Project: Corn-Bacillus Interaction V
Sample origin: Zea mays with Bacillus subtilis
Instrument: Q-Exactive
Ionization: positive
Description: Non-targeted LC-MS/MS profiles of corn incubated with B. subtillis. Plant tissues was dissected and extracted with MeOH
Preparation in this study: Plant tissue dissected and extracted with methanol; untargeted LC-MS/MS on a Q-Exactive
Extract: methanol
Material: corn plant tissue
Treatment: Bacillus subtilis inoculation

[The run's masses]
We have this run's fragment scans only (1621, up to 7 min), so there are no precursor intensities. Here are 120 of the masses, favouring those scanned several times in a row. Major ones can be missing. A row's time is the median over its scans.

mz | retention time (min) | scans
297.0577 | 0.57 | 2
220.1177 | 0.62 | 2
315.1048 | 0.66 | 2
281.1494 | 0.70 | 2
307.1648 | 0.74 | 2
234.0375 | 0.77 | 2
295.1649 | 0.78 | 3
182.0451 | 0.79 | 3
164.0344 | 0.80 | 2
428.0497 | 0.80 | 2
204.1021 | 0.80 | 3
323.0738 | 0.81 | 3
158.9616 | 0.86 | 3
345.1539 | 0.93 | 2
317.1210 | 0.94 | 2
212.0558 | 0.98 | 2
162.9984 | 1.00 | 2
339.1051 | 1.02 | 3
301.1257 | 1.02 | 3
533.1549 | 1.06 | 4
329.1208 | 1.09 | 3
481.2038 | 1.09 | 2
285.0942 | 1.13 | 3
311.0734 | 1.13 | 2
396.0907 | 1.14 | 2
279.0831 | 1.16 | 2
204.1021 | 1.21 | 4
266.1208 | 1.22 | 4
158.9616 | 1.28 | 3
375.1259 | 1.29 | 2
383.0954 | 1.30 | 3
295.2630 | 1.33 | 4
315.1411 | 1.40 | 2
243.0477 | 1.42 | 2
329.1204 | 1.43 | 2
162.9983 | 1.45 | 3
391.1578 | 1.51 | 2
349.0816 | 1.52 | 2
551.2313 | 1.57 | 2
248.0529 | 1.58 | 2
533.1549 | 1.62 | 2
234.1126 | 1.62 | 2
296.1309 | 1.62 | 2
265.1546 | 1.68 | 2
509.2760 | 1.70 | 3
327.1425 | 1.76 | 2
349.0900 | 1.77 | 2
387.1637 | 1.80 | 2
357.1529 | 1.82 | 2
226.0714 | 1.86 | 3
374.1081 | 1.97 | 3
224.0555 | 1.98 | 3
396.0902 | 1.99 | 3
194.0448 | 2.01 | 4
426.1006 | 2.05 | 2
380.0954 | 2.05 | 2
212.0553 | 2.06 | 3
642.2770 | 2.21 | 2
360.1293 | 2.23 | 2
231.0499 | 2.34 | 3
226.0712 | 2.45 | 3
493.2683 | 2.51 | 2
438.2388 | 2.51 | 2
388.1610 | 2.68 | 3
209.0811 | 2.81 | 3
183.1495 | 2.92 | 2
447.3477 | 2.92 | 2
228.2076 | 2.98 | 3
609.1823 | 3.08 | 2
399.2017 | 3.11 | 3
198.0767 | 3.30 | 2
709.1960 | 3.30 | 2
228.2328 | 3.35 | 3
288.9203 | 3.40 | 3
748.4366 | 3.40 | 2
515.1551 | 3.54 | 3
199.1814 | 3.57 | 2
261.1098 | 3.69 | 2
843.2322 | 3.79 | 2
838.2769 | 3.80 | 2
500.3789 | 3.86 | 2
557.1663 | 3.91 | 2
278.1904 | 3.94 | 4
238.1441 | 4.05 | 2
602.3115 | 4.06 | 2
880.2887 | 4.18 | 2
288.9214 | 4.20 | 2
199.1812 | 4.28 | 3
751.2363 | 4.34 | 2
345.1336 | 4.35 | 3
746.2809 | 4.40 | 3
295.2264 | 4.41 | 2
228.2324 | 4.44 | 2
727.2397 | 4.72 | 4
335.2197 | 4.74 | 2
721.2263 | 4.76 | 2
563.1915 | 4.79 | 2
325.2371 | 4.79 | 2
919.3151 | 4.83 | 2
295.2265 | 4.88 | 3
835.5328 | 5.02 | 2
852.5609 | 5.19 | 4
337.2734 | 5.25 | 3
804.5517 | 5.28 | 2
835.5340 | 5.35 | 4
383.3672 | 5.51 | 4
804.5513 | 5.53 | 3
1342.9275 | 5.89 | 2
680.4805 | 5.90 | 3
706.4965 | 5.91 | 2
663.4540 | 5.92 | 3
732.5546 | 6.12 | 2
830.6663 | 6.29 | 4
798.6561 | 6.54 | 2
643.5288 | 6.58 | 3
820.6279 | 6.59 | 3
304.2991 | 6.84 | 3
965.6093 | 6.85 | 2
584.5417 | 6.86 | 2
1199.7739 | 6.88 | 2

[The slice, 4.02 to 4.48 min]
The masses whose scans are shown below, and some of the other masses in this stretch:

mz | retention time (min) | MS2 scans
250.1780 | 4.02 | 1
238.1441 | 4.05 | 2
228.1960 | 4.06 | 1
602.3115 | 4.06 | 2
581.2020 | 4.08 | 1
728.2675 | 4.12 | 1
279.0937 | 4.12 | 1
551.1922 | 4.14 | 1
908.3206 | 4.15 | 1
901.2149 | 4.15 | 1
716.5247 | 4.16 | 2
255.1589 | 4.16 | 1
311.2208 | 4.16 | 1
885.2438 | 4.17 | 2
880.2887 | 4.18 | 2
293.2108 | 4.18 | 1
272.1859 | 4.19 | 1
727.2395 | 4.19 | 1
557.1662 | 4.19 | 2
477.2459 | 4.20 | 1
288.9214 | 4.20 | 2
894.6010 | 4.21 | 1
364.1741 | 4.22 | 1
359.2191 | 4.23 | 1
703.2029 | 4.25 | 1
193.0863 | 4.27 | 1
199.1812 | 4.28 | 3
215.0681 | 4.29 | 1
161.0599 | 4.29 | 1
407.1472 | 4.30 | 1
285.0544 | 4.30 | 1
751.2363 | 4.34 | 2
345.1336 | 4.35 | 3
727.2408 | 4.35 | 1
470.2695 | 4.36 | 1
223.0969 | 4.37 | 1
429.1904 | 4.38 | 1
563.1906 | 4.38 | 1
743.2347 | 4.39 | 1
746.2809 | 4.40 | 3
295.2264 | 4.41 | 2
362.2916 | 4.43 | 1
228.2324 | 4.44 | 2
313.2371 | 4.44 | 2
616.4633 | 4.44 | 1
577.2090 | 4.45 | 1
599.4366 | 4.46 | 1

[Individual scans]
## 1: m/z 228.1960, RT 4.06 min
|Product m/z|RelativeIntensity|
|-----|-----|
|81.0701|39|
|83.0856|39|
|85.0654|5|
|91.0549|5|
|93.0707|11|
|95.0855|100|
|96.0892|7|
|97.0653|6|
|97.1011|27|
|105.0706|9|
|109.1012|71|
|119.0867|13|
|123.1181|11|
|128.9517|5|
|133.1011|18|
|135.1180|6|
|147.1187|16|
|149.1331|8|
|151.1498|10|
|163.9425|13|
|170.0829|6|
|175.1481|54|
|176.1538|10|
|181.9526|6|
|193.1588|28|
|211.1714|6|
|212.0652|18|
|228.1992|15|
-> Fragments: 109.1012 C8H13+, 95.0855 C7H11+. The ion is C13H26NO2+. Estimated probability 1.00. Likely class: Fatty Acyls.

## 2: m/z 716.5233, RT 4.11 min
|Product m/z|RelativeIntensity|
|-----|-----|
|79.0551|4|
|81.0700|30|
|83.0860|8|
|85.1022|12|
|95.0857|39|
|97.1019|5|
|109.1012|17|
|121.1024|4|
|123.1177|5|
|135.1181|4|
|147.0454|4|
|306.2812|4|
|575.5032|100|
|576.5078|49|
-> [M+H]+ of PE 34:2, C39H74NO8P (rule-based lipid annotation).

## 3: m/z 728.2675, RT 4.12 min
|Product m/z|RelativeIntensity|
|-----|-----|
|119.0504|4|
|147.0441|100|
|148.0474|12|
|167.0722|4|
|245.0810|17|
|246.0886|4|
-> Ion formula probably C40H42NO12+. This ion alone may not settle the call. Estimated probability 0.51.

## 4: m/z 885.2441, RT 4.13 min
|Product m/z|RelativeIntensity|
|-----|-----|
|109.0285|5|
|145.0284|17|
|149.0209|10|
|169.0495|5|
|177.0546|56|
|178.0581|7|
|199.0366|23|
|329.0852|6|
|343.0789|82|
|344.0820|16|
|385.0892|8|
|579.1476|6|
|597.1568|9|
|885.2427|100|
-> Tentatively COc1cc(C=CC(=O)OCC2OC(COC(C)=O)(OC3OC(COC(C)=O)C(O)C(OC(C)=O)C3OC(C)=O)C(OC(=O)C=Cc3ccc(O)c(OC)c3)C2O)ccc1O or a related isomer (C40H46O21, [M+Na]+). Estimated probability 0.53.

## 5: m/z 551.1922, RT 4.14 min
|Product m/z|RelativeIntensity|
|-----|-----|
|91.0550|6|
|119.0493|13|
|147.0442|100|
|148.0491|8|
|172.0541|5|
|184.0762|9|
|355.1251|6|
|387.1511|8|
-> Ion formula probably C30H31O10+. This ion alone may not settle the call. Estimated probability 0.73.

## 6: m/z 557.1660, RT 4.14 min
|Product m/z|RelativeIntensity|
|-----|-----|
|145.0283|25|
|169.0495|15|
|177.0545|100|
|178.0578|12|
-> The ion is C28H29O12+. Estimated probability 0.91.

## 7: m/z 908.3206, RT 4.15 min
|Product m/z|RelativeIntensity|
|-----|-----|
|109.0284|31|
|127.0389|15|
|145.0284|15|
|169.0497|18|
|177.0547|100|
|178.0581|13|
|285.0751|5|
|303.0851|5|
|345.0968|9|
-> Peaks explained: 177.0547 C10H9O3+, 169.0497 C8H9O4+, 145.0284 C9H5O2+, 109.0284 C6H5O2+. Ion C42H54NO21+, likely [M+NH4]+ of C42H50O21; structure open. Estimated probability 0.91. Likely class: Carboxylic acids and derivatives.

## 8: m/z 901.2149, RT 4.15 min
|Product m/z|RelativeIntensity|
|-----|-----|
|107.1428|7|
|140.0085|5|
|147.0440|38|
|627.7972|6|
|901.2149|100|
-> Appears at about the same time as scan 4, and the two masses fit one molecule, C40H46O21, as [M+Na]+ there and [M+K]+ here. Tentatively COc1cc(C=CC(=O)OCC2OC(COC(C)=O)(OC3OC(COC(C)=O)C(O)C(OC(C)=O)C3OC(C)=O)C(OC(=O)C=Cc3ccc(O)c(OC)c3)C2O)ccc1O or a related isomer (C40H46O21, [M+K]+). This ion alone may not settle the call. Estimated probability 0.52.

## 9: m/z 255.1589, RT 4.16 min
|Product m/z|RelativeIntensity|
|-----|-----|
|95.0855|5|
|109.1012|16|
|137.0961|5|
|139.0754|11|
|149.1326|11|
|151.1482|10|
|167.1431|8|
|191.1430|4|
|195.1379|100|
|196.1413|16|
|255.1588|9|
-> Ion C14H23O4+, likely [M+H]+ of C14H22O4; structure open. Estimated probability 0.90.

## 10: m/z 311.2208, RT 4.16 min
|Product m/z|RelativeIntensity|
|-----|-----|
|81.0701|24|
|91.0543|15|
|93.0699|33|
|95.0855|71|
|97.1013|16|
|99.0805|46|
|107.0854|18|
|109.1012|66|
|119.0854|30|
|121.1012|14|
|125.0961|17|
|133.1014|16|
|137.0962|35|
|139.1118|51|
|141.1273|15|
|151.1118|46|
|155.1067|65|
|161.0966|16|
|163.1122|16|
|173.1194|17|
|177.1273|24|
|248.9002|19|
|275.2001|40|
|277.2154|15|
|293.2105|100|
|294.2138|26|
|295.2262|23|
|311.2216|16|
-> The ion is C18H31O4+. Estimated probability 1.00.

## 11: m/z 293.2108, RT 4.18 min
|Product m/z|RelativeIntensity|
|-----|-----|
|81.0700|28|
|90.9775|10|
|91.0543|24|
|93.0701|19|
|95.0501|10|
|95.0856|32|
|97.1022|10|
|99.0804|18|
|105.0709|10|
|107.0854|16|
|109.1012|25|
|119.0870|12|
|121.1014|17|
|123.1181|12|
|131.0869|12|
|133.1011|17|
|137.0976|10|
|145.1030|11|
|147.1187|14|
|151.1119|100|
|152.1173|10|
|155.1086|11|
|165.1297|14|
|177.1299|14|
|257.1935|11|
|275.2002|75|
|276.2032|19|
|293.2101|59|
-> The ion is C18H29O3+. Estimated probability 1.00.

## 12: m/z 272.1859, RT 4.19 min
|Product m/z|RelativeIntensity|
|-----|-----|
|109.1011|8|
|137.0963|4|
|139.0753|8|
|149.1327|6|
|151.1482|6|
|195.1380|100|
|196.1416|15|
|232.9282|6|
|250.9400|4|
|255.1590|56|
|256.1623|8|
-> Elutes with scan 9, and the two masses fit one molecule, C14H22O4, as [M+H]+ there and [M+NH4]+ here. The ion is then C14H26NO4+.
Chance of each structure for C14H22O4 [M+NH4]+:
CCC1(C(C)C)OC(=O)C(=C(C)OC(C)=O)C1C: 0.17
CC(C)(C)CC(C)(C)C1=CC(=O)OC1CC(=O)O: 0.06
CCC1(CC)OC(=O)C(=C(C)OC(C)=O)C1(C)C: 0.05
other: 0.72

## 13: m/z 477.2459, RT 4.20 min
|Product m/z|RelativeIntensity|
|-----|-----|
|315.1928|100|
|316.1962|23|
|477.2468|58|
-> Losses from the precursor: C6H10O5 to 315.1928. Ion C24H38NaO8+, likely [M+Na]+ of C24H38O8; structure open. A better scan would help confirm this. Estimated probability 0.72.

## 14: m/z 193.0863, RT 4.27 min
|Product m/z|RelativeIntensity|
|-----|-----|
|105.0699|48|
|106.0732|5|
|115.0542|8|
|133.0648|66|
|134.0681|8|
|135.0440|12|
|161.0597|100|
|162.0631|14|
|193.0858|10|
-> Neutral formula C11H14O4 ([M+H-H2O]+); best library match Sinapyl alcohol, SMILES COc1cc(C=CCO)cc(OC)c1O.

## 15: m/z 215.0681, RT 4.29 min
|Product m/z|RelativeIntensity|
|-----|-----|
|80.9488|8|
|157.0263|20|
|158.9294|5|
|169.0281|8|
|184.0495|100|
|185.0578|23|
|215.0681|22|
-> The ion is C11H12NaO3+. This ion alone may not settle the call. Estimated probability 0.98.

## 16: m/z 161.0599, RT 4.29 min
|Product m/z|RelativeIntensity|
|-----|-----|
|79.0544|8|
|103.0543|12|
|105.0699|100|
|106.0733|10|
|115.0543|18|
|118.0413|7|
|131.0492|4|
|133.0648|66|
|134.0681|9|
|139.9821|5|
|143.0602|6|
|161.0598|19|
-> The ion is C10H9O2+. May be an in-source fragment. Estimated probability 1.00.

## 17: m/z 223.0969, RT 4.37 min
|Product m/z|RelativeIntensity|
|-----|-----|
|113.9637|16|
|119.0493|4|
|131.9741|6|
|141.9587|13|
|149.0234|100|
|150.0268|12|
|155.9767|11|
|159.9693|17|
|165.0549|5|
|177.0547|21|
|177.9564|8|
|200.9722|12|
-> C12H14O4, seen as [M+H]+; assigned to Diethyl phthalate, CCOC(=O)c1ccccc1C(=O)OCC. Estimated probability 0.95.
Chance of each structure for C12H14O4 [M+H]+:
Diethyl phthalate, CCOC(=O)c1ccccc1C(=O)OCC: 0.95
other: 0.05

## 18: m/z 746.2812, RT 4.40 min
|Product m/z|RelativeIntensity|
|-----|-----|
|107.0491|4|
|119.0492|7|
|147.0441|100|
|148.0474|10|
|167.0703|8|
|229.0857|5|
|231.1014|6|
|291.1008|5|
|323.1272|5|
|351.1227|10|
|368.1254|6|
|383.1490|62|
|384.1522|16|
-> Fragment formulas: 383.1490 C22H23O6+, 351.1227 C21H19O5+, 167.0703 C9H11O3+, 147.0441 C9H7O2+. Ion C40H44NO13+, likely [M+NH4]+ of C40H40O13; structure open. Estimated probability 0.99.

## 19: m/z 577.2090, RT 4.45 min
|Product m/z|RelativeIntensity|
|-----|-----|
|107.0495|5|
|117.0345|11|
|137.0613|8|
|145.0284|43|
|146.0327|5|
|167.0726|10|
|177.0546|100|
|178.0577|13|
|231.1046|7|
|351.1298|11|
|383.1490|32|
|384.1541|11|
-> Fragments: 383.1490 C22H23O6+, 177.0546 C10H9O3+, 145.0284 C9H5O2+. The ion is C32H33O10+. Estimated probability 0.90.

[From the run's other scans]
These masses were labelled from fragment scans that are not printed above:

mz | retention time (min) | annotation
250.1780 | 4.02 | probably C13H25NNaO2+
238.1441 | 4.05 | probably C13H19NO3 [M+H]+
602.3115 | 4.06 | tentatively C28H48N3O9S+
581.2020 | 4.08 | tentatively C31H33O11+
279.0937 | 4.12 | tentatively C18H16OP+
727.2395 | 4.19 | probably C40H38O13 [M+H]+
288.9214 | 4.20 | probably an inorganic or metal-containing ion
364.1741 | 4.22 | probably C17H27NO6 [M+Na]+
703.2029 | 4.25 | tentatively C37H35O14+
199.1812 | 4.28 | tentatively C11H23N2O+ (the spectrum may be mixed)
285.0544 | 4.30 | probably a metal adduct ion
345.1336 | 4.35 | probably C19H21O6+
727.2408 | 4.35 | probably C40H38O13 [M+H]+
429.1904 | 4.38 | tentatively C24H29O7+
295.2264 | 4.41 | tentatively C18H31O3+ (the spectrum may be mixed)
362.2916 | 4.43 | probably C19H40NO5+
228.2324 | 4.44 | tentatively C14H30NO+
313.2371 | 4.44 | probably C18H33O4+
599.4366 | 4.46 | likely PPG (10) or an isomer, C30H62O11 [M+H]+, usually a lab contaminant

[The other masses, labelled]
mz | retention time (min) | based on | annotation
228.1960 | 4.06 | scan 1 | C13H26NO2+
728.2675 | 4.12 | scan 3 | tentatively C40H42NO12+
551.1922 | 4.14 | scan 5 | tentatively C30H31O10+
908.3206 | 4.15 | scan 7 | probably C42H50O21 [M+NH4]+
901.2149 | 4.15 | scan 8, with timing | probably [M+K]+ of the molecule that gives 885.2438 (C40H46O21)
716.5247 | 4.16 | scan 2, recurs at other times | PE 34:2, C39H74NO8P [M+H]+ (perhaps background, or a peak's tail)
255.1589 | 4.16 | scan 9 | probably C14H22O4 [M+H]+
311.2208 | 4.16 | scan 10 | C18H31O4+
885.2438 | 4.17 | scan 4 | tentatively COc1cc(C=CC(=O)OCC2OC(COC(C)=O)(OC3OC(COC(C)=O)C(O)C(OC(C)=O)C3OC(C)=O)C(OC(=O)C=Cc3ccc(O)c(OC)c3)C2O)ccc1O or an isomer, C40H46O21 [M+Na]+
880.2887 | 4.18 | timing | probably [M+NH4]+ of the molecule that gives 885.2438 (C40H46O21)
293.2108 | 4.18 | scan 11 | C18H29O3+
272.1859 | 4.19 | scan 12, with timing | probably [M+NH4]+ of the molecule that gives 255.1589 (C14H22O4)
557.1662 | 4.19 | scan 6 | C28H29O12+
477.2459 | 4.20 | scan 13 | probably C24H38O8 [M+Na]+
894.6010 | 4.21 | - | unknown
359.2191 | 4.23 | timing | probably [M+NH4]+ of the molecule that gives 364.1741 (C17H27NO6)
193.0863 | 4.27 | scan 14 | putatively Sinapyl alcohol, C11H14O4 [M+H-H2O]+
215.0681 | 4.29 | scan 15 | probably C11H12NaO3+
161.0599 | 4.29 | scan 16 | C10H9O2+
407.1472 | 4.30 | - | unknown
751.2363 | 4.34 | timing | probably [M+Na]+ of the molecule that gives 746.2809 (C40H40O13)
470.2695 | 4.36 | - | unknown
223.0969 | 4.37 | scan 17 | Diethyl phthalate, C12H14O4 [M+H]+, usually a lab contaminant
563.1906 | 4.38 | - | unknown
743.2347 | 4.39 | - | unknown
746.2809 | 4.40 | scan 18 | probably C40H40O13 [M+NH4]+
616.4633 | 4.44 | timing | probably [M+NH4]+ of the molecule that gives 599.4366 (likely PPG (10) or an isomer), usually a lab contaminant
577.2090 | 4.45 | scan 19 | C32H33O10+

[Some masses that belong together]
- At 4.16 min, 2 masses probably come from one molecule, C14H22O4: 255.1589 [M+H]+ and 272.1859 [M+NH4]+.
- At 4.17 min, 3 masses probably come from one molecule, tentatively COc1cc(C=CC(=O)OCC2OC(COC(C)=O)(OC3OC(COC(C)=O)C(O)C(OC(C)=O)C3OC(C)=O)C(OC(=O)C=Cc3ccc(O)c(OC)c3)C2O)ccc1O or an isomer (C40H46O21): 885.2438 [M+Na]+, 880.2887 [M+NH4]+ and 901.2149 [M+K]+.
- At 4.22 min, 2 masses probably come from one molecule, C17H27NO6: 364.1741 [M+Na]+ and 359.2191 [M+NH4]+.
- At 4.40 min, 2 masses probably come from one molecule, C40H40O13: 746.2809 [M+NH4]+ and 751.2363 [M+Na]+.
- At 4.46 min, 2 masses probably come from one molecule, likely PPG (10) or an isomer (C30H62O11), usually a lab contaminant: 599.4366 [M+H]+ and 616.4633 [M+NH4]+.